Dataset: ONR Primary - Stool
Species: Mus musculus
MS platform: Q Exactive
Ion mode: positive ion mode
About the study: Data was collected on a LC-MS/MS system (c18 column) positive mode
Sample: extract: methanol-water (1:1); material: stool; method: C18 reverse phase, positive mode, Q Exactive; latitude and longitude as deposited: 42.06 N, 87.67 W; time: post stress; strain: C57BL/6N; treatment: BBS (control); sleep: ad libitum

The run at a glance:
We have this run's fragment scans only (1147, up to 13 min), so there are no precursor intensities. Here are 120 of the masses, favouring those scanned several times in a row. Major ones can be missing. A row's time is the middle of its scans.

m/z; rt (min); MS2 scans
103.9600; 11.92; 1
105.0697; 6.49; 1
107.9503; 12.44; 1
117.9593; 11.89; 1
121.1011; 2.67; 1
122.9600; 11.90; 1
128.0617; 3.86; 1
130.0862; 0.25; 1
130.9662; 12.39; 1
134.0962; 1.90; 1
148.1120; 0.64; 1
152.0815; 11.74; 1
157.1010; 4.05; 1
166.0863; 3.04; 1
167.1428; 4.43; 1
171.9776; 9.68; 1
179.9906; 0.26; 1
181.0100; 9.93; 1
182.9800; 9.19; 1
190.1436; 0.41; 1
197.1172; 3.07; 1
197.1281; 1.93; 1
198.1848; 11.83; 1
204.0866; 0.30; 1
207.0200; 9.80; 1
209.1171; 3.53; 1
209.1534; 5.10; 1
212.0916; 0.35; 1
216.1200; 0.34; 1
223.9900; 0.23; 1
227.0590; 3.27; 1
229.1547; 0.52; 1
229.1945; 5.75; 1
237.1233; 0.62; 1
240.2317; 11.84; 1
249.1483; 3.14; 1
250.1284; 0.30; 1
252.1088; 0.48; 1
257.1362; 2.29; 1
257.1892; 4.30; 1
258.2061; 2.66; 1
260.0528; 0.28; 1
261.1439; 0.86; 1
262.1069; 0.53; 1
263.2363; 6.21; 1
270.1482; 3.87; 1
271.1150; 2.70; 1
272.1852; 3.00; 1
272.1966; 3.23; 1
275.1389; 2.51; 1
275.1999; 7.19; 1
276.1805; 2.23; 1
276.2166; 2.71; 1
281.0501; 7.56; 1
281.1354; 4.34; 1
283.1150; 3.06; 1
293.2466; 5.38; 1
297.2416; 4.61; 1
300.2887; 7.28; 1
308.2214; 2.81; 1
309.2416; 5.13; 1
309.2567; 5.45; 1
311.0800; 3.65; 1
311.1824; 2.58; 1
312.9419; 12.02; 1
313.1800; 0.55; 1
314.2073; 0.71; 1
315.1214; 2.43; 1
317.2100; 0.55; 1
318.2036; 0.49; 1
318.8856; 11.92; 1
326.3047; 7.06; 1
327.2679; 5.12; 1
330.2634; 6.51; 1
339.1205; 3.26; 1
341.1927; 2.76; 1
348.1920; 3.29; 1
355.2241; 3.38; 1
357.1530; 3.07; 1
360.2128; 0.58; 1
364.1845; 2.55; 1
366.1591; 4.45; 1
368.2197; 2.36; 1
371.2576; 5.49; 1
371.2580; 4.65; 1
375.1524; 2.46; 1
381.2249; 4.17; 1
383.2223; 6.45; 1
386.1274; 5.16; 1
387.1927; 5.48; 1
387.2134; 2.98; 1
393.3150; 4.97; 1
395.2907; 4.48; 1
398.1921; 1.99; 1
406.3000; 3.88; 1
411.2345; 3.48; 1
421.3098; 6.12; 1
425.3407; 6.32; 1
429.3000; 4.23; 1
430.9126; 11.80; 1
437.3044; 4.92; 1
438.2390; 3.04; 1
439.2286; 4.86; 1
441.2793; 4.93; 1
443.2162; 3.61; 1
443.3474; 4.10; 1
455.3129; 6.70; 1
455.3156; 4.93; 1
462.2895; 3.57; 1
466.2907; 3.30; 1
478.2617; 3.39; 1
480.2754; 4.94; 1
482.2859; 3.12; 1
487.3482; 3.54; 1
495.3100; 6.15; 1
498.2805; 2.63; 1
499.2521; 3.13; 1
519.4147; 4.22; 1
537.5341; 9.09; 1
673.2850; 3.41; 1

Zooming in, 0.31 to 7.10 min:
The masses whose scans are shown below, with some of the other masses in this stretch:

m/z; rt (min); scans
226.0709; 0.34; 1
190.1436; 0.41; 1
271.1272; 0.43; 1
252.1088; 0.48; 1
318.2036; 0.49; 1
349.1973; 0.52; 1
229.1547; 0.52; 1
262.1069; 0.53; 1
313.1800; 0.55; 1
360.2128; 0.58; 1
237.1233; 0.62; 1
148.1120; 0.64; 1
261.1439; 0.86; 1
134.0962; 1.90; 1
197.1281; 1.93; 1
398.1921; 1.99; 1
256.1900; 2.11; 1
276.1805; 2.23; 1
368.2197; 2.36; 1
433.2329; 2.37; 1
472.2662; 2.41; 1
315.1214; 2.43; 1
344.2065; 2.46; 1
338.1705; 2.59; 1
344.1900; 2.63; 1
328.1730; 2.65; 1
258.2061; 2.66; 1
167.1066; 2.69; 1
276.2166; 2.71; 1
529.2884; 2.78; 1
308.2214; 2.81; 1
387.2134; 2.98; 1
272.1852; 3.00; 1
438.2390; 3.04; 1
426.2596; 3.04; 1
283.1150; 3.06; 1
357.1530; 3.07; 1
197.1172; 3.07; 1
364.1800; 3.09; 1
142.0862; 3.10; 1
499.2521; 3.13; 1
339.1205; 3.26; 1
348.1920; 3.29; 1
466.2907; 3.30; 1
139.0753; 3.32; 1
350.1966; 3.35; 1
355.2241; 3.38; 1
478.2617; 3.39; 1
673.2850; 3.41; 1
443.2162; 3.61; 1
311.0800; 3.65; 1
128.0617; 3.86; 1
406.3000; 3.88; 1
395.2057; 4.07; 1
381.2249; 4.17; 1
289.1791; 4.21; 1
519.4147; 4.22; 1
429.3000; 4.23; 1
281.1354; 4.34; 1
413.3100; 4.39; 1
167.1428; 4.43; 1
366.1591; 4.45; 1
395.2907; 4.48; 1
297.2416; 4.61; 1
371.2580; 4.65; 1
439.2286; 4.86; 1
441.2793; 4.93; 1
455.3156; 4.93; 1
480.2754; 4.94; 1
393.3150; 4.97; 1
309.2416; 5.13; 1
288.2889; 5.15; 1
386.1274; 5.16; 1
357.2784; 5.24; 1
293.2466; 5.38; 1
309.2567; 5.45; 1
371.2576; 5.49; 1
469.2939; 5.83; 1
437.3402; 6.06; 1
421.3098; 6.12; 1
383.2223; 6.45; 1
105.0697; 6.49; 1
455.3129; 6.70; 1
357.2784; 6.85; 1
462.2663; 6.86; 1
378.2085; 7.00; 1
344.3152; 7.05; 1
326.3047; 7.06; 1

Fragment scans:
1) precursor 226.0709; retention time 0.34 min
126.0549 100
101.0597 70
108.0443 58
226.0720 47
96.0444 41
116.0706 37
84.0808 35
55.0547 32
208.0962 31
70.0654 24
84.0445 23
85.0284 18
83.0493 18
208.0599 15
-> Ion formula C10H12NO5+; adduct and structure open.
Peaks: 55.0547 = C4H7+ (loss of C6H5NO5); 70.0654 = C4H8N+ (loss of C6H4O5); 83.0493 = C5H7O+ (loss of C5H5NO4); 84.0445 = C4H6NO+ (loss of C6H6O4); 85.0284 = C4H5O2+ (loss of C6H7NO3); 96.0444 = C5H6NO+ (loss of C5H6O4); 101.0597 = C5H9O2+ (loss of C5H3NO3); 108.0443 = C6H6NO+ (loss of C4H6O4); 126.0549 = C6H8NO2+ (loss of C4H4O3); 208.0599 = C10H10NO4+ (loss of H2O); 226.0720 = precursor

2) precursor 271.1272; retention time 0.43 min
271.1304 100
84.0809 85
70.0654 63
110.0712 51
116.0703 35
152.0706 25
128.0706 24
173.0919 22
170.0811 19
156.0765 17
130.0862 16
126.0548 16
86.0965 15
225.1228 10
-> Mass differences fit CH2O2 to 225.1228. Small ions: 173.0919 C7H13N2O3+, 170.0811 C8H12NO3+, 152.0706 C8H10NO2+, 130.0862 C6H12NO2+, 128.0706 C6H10NO2+, 126.0548 C6H8NO2+, 116.0703 C5H10NO2+, 110.0712 C5H8N3+, 86.0965 C5H12N+, 84.0809 C5H10N+, 70.0654 C4H8N+.

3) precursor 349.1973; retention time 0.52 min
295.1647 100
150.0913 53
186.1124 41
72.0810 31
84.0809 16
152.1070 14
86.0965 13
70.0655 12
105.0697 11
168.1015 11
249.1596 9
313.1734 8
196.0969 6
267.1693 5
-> Likely formula C15H28N2O7 ([M+H]+, ion C15H29N2O7+). Likely class: Carboxylic acids and derivatives.
Peaks: 70.0655 = C4H8N+; 72.0810 = C4H10N+; 84.0809 = C5H10N+; 86.0965 = C5H12N+; 105.0697 = C8H9+; 150.0913 = C9H12NO+; 152.1070 = C9H14NO+ (loss of C6H15NO6); 168.1015 = C9H14NO2+ (loss of C6H15NO5); 186.1124 = C9H16NO3+ (loss of C6H13NO4); 249.1596 = C14H21N2O2+; 267.1693 = C14H23N2O3+; 295.1647 = C15H23N2O4+ (loss of 3 H2O)

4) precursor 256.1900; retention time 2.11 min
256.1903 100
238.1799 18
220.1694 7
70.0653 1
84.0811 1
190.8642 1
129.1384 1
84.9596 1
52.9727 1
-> Likely formula C14H25NO3 ([M+H]+, ion C14H26NO3+).
Peaks: 70.0653 = C4H8N+ (loss of C10H18O3); 84.0811 = C5H10N+ (loss of C9H16O3); 220.1694 = C14H22NO+ (loss of 2 H2O); 238.1799 = C14H24NO2+ (loss of H2O); 256.1903 = precursor

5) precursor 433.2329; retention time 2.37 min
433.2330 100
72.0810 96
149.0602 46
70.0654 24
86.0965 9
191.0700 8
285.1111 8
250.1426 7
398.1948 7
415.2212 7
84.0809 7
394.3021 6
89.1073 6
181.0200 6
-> Ion formula C23H33N2O6+; adduct and structure open.
Peaks: 70.0654 = C4H8N+; 72.0810 = C4H10N+; 84.0809 = C5H10N+; 86.0965 = C5H12N+; 89.1073 = C4H13N2+; 149.0602 = C9H9O2+; 191.0700 = C11H11O3+; 250.1426 = C14H20NO3+ (loss of C9H13NO3); 285.1111 = C17H17O4+ (loss of C6H16N2O2); 398.1948 = C23H28NO5+ (loss of H2O + NH3); 415.2212 = C23H31N2O5+ (loss of H2O); 433.2330 = precursor

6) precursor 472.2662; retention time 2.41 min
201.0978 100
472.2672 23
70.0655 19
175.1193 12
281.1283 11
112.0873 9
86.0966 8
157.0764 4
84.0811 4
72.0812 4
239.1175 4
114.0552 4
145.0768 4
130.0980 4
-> Small ions: 86.0966 C5H12N+, 70.0655 C4H8N+.

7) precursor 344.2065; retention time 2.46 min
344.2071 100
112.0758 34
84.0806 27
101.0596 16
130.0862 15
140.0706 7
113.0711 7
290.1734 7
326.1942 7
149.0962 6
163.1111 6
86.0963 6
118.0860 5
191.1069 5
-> Level 4: C17H29NO6 | [M+H]+.
Peaks: 84.0806 = C5H10N+; 86.0963 = C5H12N+; 101.0596 = C5H9O2+; 112.0758 = C6H10NO+; 118.0860 = C5H12NO2+; 130.0862 = C6H12NO2+; 140.0706 = C7H10NO2+; 149.0962 = C10H13O+ (loss of C7H17NO5); 163.1111 = C11H15O+ (loss of C6H15NO5); 344.2071 = precursor

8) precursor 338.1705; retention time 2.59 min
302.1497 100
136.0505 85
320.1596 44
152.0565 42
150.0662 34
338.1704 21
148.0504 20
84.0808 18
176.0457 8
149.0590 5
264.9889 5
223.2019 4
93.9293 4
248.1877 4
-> Ion formula C16H24N3O5+; adduct and structure open.
Peaks: 84.0808 = C5H10N+; 136.0505 = C6H6N3O+; 148.0504 = C7H6N3O+ (loss of C9H18O4); 149.0590 = C9H9O2+ (loss of C7H15N3O3); 150.0662 = C7H8N3O+ (loss of C9H16O4); 176.0457 = C8H6N3O2+ (loss of C8H18O3); 302.1497 = C16H20N3O3+ (loss of 2 H2O); 320.1596 = C16H22N3O4+ (loss of H2O); 338.1704 = precursor

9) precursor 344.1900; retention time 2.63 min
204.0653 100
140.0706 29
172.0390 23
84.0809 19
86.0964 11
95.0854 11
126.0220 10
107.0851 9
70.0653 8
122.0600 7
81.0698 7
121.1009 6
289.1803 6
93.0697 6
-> Small ions: 140.0706 C7H10NO2+, 122.0600 C7H8NO+, 121.1009 C9H13+, 107.0851 C8H11+, 95.0854 C7H11+, 93.0697 C7H9+, 86.0964 C5H12N+, 84.0809 C5H10N+, 81.0698 C6H9+, 70.0653 C4H8N+.

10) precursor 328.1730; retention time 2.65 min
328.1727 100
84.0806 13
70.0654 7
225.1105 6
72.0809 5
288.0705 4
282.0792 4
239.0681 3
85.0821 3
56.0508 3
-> Ion formula probably C14H27NNaO6+. This ion alone may not settle the call.
Peaks: 70.0654 = C4H8N+; 72.0809 = C4H10N+; 84.0806 = C5H10N+; 225.1105 = C10H18NaO4+ (loss of C4H9NO2); 328.1727 = precursor

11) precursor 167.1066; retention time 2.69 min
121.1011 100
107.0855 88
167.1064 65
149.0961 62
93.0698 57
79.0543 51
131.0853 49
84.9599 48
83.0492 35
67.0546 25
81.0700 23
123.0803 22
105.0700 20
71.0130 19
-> Formula only (level 4): ion C10H15O2+; adduct uncertain.
Peaks: 67.0546 = C5H7+ (loss of C5H8O2); 71.0130 = C3H3O2+ (loss of C7H12); 79.0543 = C6H7+ (loss of C4H8O2); 81.0700 = C6H9+ (loss of C4H6O2); 83.0492 = C5H7O+ (loss of C5H8O); 93.0698 = C7H9+ (loss of C3H6O2); 105.0700 = C8H9+ (loss of C2H6O2); 107.0855 = C8H11+ (loss of C2H4O2); 121.1011 = C9H13+ (loss of CH2O2); 123.0803 = C8H11O+ (loss of C2H4O); 131.0853 = C10H11+ (loss of 2 H2O); 149.0961 = C10H13O+ (loss of H2O); 167.1064 = precursor

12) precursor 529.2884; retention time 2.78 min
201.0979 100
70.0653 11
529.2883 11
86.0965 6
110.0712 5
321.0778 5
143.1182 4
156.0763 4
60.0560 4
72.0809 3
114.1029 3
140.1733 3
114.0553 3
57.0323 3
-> Small ions: 110.0712 C5H8N3+, 86.0965 C5H12N+, 70.0653 C4H8N+.

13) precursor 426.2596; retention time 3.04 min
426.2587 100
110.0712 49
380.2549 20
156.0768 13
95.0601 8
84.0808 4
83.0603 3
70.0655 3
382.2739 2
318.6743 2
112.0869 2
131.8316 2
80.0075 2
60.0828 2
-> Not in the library, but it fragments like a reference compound (CC(C)=CCCC(C)CNC(Cc1cnc[nH]1)C(=O)O) offset by +146.0579 = +C6H10O4. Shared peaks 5, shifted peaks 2. Ion C21H36N3O6+, neutral C21H35N3O6. The link is tentative.
Peaks: 83.0603 = C4H7N2+; 95.0601 = C5H7N2+; 110.0712 = C5H8N3+; 112.0869 = C5H10N3+; 156.0768 = C6H10N3O2+; 380.2549 = C20H34N3O4+ (loss of CH2O2); 426.2587 = precursor

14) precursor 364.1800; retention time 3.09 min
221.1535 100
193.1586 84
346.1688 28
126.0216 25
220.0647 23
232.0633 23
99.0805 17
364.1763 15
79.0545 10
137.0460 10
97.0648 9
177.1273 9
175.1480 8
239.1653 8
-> Likely formula C16H29NO6S ([M+H]+, ion C16H30NO6S+).
Peaks: 79.0545 = C6H7+; 97.0648 = C6H9O+; 99.0805 = C6H11O+; 126.0216 = C2H8NO3S+; 175.1480 = C13H19+; 177.1273 = C12H17O+; 193.1586 = C13H21O+ (loss of C3H9NO5S); 221.1535 = C14H21O2+; 232.0633 = C9H14NO4S+ (loss of C7H16O2); 346.1688 = C16H28NO5S+ (loss of H2O); 364.1763 = precursor
Possible structures for C16H29NO6S [M+H]+ (probability): CCCCCC(=O)CCC(=O)CCCCC(=O)NCCS(=O)(=O)O (in silico) (15%); CCCCCC(=O)CCCC(=O)CCCC(=O)NCCS(=O)(=O)O (in silico) (3%); not listed (82%)

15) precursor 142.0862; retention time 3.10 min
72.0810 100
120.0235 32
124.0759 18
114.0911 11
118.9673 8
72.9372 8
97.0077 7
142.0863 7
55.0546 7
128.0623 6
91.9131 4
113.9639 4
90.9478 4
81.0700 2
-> Ion formula C7H12NO2+; adduct and structure open.
Peaks: 55.0546 = C4H7+ (loss of C3H5NO2); 72.0810 = C4H10N+ (loss of C3H2O2); 114.0911 = C6H12NO+ (loss of CO); 124.0759 = C7H10NO+ (loss of H2O); 142.0863 = precursor

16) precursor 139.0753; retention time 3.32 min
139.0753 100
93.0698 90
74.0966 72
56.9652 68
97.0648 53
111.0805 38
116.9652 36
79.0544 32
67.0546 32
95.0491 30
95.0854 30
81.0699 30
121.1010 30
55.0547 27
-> Ion formula C8H11O2+; adduct and structure open.
Peaks: 55.0547 = C4H7+ (loss of C4H4O2); 67.0546 = C5H7+ (loss of C3H4O2); 79.0544 = C6H7+ (loss of C2H4O2); 81.0699 = C6H9+ (loss of C2H2O2); 93.0698 = C7H9+ (loss of CH2O2); 95.0491 = C6H7O+ (loss of C2H4O); 95.0854 = C7H11+ (loss of CO2); 97.0648 = C6H9O+ (loss of C2H2O); 111.0805 = C7H11O+ (loss of CO); 139.0753 = precursor

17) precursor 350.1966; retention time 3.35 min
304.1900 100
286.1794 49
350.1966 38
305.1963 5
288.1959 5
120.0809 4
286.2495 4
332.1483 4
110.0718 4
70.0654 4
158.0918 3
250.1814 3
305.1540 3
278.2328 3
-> Likely formula C19H27NO5 ([M+H]+, ion C19H28NO5+).
Peaks: 120.0809 = C8H10N+; 286.1794 = C18H24NO2+ (loss of CH2O2 + H2O); 288.1959 = C18H26NO2+ (loss of CH2O3); 304.1900 = C18H26NO3+ (loss of CH2O2); 350.1966 = precursor

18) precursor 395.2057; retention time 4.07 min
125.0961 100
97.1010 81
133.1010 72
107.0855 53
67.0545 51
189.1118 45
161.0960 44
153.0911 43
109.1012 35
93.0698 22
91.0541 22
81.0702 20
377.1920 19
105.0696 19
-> Formula only (level 4): C21H30O7, [M+H]+.
Peaks: 67.0545 = C5H7+; 81.0702 = C6H9+; 91.0541 = C7H7+; 93.0698 = C7H9+; 97.1010 = C7H13+; 105.0696 = C8H9+; 107.0855 = C8H11+; 109.1012 = C8H13+; 125.0961 = C8H13O+; 133.1010 = C10H13+; 153.0911 = C9H13O2+; 161.0960 = C11H13O+; 189.1118 = C9H17O4+

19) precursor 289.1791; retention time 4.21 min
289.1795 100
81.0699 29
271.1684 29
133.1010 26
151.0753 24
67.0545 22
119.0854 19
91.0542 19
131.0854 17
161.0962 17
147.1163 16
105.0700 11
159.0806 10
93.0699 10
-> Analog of 8a-methyl-3,5-dimethylidene-dodecahydronaphtho[2,3-b]furan-2-one (C=C1C(=O)OC2CC3(C)CCCC(=C)C3CC12); mass difference +56.0262, +C3H4O. 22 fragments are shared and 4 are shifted. Ion C18H25O3+, neutral C18H24O3. Treat the relationship as a lead only.
Peaks: 67.0545 = C5H7+; 81.0699 = C6H9+; 91.0542 = C7H7+ (loss of C11H18O3); 93.0699 = C7H9+ (loss of C11H16O3); 105.0700 = C8H9+ (loss of C10H16O3); 119.0854 = C9H11+ (loss of C9H14O3); 131.0854 = C10H11+ (loss of C8H14O3); 133.1010 = C10H13+ (loss of C8H12O3); 147.1163 = C11H15+ (loss of C7H10O3); 151.0753 = C9H11O2+ (loss of C9H14O); 159.0806 = C11H11O+ (loss of C7H14O2); 161.0962 = C11H13O+ (loss of C7H12O2); 271.1684 = C18H23O2+ (loss of H2O); 289.1795 = precursor

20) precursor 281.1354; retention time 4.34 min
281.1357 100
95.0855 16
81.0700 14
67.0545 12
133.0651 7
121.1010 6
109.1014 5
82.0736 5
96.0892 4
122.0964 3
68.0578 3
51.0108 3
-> Ion formula C13H22NaO5+; adduct and structure open. This ion alone may not settle the call.
Peaks: 67.0545 = C5H7+; 81.0700 = C6H9+; 95.0855 = C7H11+ (loss of C6H11NaO5); 109.1014 = C8H13+ (loss of C5H9NaO5); 121.1010 = C9H13+ (loss of C4H9NaO5); 133.0651 = C9H9O+; 281.1357 = precursor

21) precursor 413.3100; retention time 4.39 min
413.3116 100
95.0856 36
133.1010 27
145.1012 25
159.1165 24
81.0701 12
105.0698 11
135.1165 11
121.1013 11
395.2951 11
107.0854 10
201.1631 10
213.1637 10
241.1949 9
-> Small ions: 159.1165 C12H15+, 145.1012 C11H13+, 135.1165 C10H15+, 133.1010 C10H13+, 121.1013 C9H13+, 107.0854 C8H11+, 105.0698 C8H9+, 95.0856 C7H11+, 81.0701 C6H9+.

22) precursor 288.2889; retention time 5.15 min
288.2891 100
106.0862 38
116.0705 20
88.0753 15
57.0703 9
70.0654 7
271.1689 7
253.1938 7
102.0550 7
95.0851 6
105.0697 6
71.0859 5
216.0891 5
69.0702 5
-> Ion formula C17H38NO2+; adduct and structure open.
Peaks: 57.0703 = C4H9+; 69.0702 = C5H9+; 71.0859 = C5H11+; 95.0851 = C7H11+; 288.2891 = precursor

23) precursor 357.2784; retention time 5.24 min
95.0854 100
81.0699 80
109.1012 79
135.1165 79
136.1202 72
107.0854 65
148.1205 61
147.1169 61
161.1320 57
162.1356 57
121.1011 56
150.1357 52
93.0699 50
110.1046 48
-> Ion formula C24H37O2+; adduct and structure open.
Peaks: 81.0699 = C6H9+; 93.0699 = C7H9+; 95.0854 = C7H11+; 107.0854 = C8H11+; 109.1012 = C8H13+; 121.1011 = C9H13+; 135.1165 = C10H15+; 147.1169 = C11H15+; 161.1320 = C12H17+ (loss of C12H20O2)

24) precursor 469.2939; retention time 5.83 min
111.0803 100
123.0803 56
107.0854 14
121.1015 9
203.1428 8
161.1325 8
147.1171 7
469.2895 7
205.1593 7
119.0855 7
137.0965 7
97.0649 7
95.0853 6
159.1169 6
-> Ion formula C29H41O5+; adduct and structure open.
Peaks: 95.0853 = C7H11+; 97.0649 = C6H9O+; 107.0854 = C8H11+; 111.0803 = C7H11O+; 119.0855 = C9H11+; 121.1015 = C9H13+; 123.0803 = C8H11O+; 137.0965 = C9H13O+; 147.1171 = C11H15+; 159.1169 = C12H15+; 161.1325 = C12H17+; 203.1428 = C14H19O+; 205.1593 = C14H21O+; 469.2895 = precursor

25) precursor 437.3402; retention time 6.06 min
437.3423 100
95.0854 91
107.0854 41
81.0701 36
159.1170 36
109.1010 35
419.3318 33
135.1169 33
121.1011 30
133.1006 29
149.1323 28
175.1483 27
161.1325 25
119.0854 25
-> Ion formula C30H45O2+; adduct and structure open.
Peaks: 81.0701 = C6H9+; 95.0854 = C7H11+; 107.0854 = C8H11+; 109.1010 = C8H13+; 119.0854 = C9H11+; 121.1011 = C9H13+; 133.1006 = C10H13+; 135.1169 = C10H15+; 149.1323 = C11H17+; 159.1170 = C12H15+; 161.1325 = C12H17+; 175.1483 = C13H19+; 419.3318 = C30H43O+ (loss of H2O); 437.3423 = precursor
Possible structures (probability): CC(=CCCC(C)C1CCC2(C)C3CCC4C(C)(C)C(=O)CCC4(C)C3=CCC12C)C(=O)O as [M+H-H2O]+ (11%); Mangiferonic acid, CC(=CCCC(C)C1CCC2(C)C3CCC4C(C)(C)C(=O)CCC45CC35CCC12C)C(=O)O as [M+H-H2O]+ (8%); Triptotriterpenic acid A, CC1(C(=O)O)CC(O)C2(C)CCC3(C)C(=CCC4C5(C)CCC(O)C(C)(C)C5CCC43C)C2C1 as [M+H-2H2O]+ (4%); not listed (77%)

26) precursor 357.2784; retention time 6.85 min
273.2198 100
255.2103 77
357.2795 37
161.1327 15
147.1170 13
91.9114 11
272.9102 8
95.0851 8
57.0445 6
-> Ion formula C24H37O2+; adduct and structure open.

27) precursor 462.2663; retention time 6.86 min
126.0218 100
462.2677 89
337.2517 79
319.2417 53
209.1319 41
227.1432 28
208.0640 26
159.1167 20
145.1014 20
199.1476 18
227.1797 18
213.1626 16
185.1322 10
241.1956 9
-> Level 3: related to the [M+H-H2O]+ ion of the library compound, CC(CCC(=O)NCCS(=O)(=O)O)C1CCC2C3CCC4CCCCC4(C)C3CC(O)C12C, with -H4 (-4.0313 Da). 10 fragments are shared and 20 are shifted. That gives C26H40NO4S+. The scaffold is a hypothesis.
Peaks: 126.0218 = C2H8NO3S+; 145.1014 = C11H13+; 159.1167 = C12H15+; 185.1322 = C14H17+; 199.1476 = C15H19+; 208.0640 = C7H14NO4S+; 209.1319 = C16H17+; 213.1626 = C16H21+; 227.1432 = C16H19O+; 227.1797 = C17H23+; 241.1956 = C18H25+; 319.2417 = C24H31+; 337.2517 = C24H33O+ (loss of C2H7NO3S); 462.2677 = precursor

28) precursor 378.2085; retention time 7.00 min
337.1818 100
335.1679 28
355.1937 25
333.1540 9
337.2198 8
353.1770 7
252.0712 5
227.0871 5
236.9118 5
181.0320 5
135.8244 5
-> Formula candidates: C21H32NO3S+ 0.26.

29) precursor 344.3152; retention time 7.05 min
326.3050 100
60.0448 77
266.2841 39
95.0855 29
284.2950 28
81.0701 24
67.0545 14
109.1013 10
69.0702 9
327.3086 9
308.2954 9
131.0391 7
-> [M+H]+ of Cer 20:0;O2, C20H41NO3.
Peaks: 60.0448 = C2H6NO+; 67.0545 = C5H7+; 69.0702 = C5H9+; 81.0701 = C6H9+; 95.0855 = C7H11+; 109.1013 = C8H13+; 266.2841 = C18H36N+ (loss of C2H6O3); 284.2950 = C18H38NO+ (loss of C2H4O2); 308.2954 = C20H38NO+ (loss of 2 H2O); 326.3050 = C20H40NO2+ (loss of H2O)

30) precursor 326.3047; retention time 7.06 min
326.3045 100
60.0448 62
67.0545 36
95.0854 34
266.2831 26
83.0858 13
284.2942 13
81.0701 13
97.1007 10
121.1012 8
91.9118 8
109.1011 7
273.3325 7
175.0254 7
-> Elutes with scan 29, and together they fit one molecule, C20H41NO3, as [M+H]+ there and [M+H-H2O]+ here. The ion is then C20H40NO2+.
Peaks: 60.0448 = C2H6NO+; 67.0545 = C5H7+; 81.0701 = C6H9+; 83.0858 = C6H11+; 95.0854 = C7H11+; 97.1007 = C7H13+; 109.1011 = C8H13+; 121.1012 = C9H13+; 266.2831 = C18H36N+ (loss of C2H4O2); 284.2942 = C18H38NO+ (loss of C2H2O); 326.3045 = precursor

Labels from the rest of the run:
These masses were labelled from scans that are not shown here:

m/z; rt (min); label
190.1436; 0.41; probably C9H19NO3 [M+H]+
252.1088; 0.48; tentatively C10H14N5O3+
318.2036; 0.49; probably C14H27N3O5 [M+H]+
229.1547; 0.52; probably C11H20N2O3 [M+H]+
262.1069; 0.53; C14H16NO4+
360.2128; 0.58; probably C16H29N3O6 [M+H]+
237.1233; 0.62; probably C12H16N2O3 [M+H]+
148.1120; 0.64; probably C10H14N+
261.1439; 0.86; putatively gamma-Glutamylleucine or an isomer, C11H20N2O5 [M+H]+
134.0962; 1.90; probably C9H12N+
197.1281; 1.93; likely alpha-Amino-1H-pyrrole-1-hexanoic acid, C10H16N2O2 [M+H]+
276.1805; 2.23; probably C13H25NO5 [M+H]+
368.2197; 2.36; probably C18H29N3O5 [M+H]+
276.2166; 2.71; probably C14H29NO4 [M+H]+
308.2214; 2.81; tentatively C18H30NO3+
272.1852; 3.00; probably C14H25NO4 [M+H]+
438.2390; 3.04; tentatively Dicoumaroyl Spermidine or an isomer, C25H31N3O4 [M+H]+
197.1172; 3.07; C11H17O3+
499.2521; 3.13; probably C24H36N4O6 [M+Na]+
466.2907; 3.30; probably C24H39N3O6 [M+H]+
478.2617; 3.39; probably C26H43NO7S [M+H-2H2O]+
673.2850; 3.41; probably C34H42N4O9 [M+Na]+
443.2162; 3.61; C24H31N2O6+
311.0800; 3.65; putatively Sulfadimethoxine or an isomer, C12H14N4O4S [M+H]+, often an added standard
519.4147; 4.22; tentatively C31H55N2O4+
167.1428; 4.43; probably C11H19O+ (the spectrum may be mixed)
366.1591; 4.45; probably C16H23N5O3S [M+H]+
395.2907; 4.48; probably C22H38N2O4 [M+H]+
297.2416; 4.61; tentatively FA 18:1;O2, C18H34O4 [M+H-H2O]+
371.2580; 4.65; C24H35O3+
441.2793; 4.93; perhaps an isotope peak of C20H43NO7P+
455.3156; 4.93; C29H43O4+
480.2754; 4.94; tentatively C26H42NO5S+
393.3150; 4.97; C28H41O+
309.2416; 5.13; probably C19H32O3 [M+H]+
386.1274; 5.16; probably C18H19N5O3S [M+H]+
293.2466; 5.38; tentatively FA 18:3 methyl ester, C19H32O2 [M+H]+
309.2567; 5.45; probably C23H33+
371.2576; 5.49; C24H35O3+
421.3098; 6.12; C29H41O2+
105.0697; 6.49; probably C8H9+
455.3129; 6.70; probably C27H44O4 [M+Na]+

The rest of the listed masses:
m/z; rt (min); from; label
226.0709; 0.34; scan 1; C10H12NO5+
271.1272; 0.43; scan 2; unlabelled
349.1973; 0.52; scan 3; probably C15H28N2O7 [M+H]+
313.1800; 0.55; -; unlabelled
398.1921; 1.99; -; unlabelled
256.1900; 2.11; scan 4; probably C14H25NO3 [M+H]+
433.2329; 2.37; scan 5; C23H33N2O6+
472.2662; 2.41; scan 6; unlabelled
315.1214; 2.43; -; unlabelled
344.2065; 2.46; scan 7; probably C17H29NO6 [M+H]+
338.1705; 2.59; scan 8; C16H24N3O5+
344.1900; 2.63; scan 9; unlabelled
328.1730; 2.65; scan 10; tentatively C14H27NNaO6+
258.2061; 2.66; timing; probably [M+H-H2O]+ of the molecule that gives 276.2166 (C14H29NO4)
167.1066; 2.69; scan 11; C10H15O2+
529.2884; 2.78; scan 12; unlabelled
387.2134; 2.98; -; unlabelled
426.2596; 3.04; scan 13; C21H36N3O6+
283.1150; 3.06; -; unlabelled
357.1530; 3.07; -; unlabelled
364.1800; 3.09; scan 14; probably C16H29NO6S [M+H]+
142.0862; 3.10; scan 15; C7H12NO2+
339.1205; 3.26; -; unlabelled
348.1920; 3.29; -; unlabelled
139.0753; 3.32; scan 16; C8H11O2+
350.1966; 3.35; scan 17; probably C19H27NO5 [M+H]+
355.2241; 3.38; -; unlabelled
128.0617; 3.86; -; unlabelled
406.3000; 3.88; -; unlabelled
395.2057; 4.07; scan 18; probably C21H30O7 [M+H]+
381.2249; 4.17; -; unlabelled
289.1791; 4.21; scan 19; C18H25O3+
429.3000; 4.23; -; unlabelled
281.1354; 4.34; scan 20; probably C13H22NaO5+
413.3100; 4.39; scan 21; unlabelled
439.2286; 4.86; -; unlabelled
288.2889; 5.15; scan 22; C17H38NO2+
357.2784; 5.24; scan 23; C24H37O2+
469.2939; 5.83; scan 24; C29H41O5+
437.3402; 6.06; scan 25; C30H45O2+
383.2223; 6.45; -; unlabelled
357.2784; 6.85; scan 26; probably C24H37O2+
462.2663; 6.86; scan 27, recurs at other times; C26H40NO4S+ (perhaps background, or a peak's tail)
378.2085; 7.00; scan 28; unlabelled
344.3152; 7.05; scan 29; Cer 20:0;O2, C20H41NO3 [M+H]+
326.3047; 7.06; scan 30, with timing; probably [M+H-H2O]+ of the molecule that gives 344.3152 (Cer 20:0;O2)

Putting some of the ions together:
- At 2.71 min, 2 masses probably come from one molecule, C14H29NO4: 276.2166 [M+H]+ and 258.2061 [M+H-H2O]+.
- At 7.05 min, 2 masses probably come from one molecule, Cer 20:0;O2 (C20H41NO3): 344.3152 [M+H]+ and 326.3047 [M+H-H2O]+.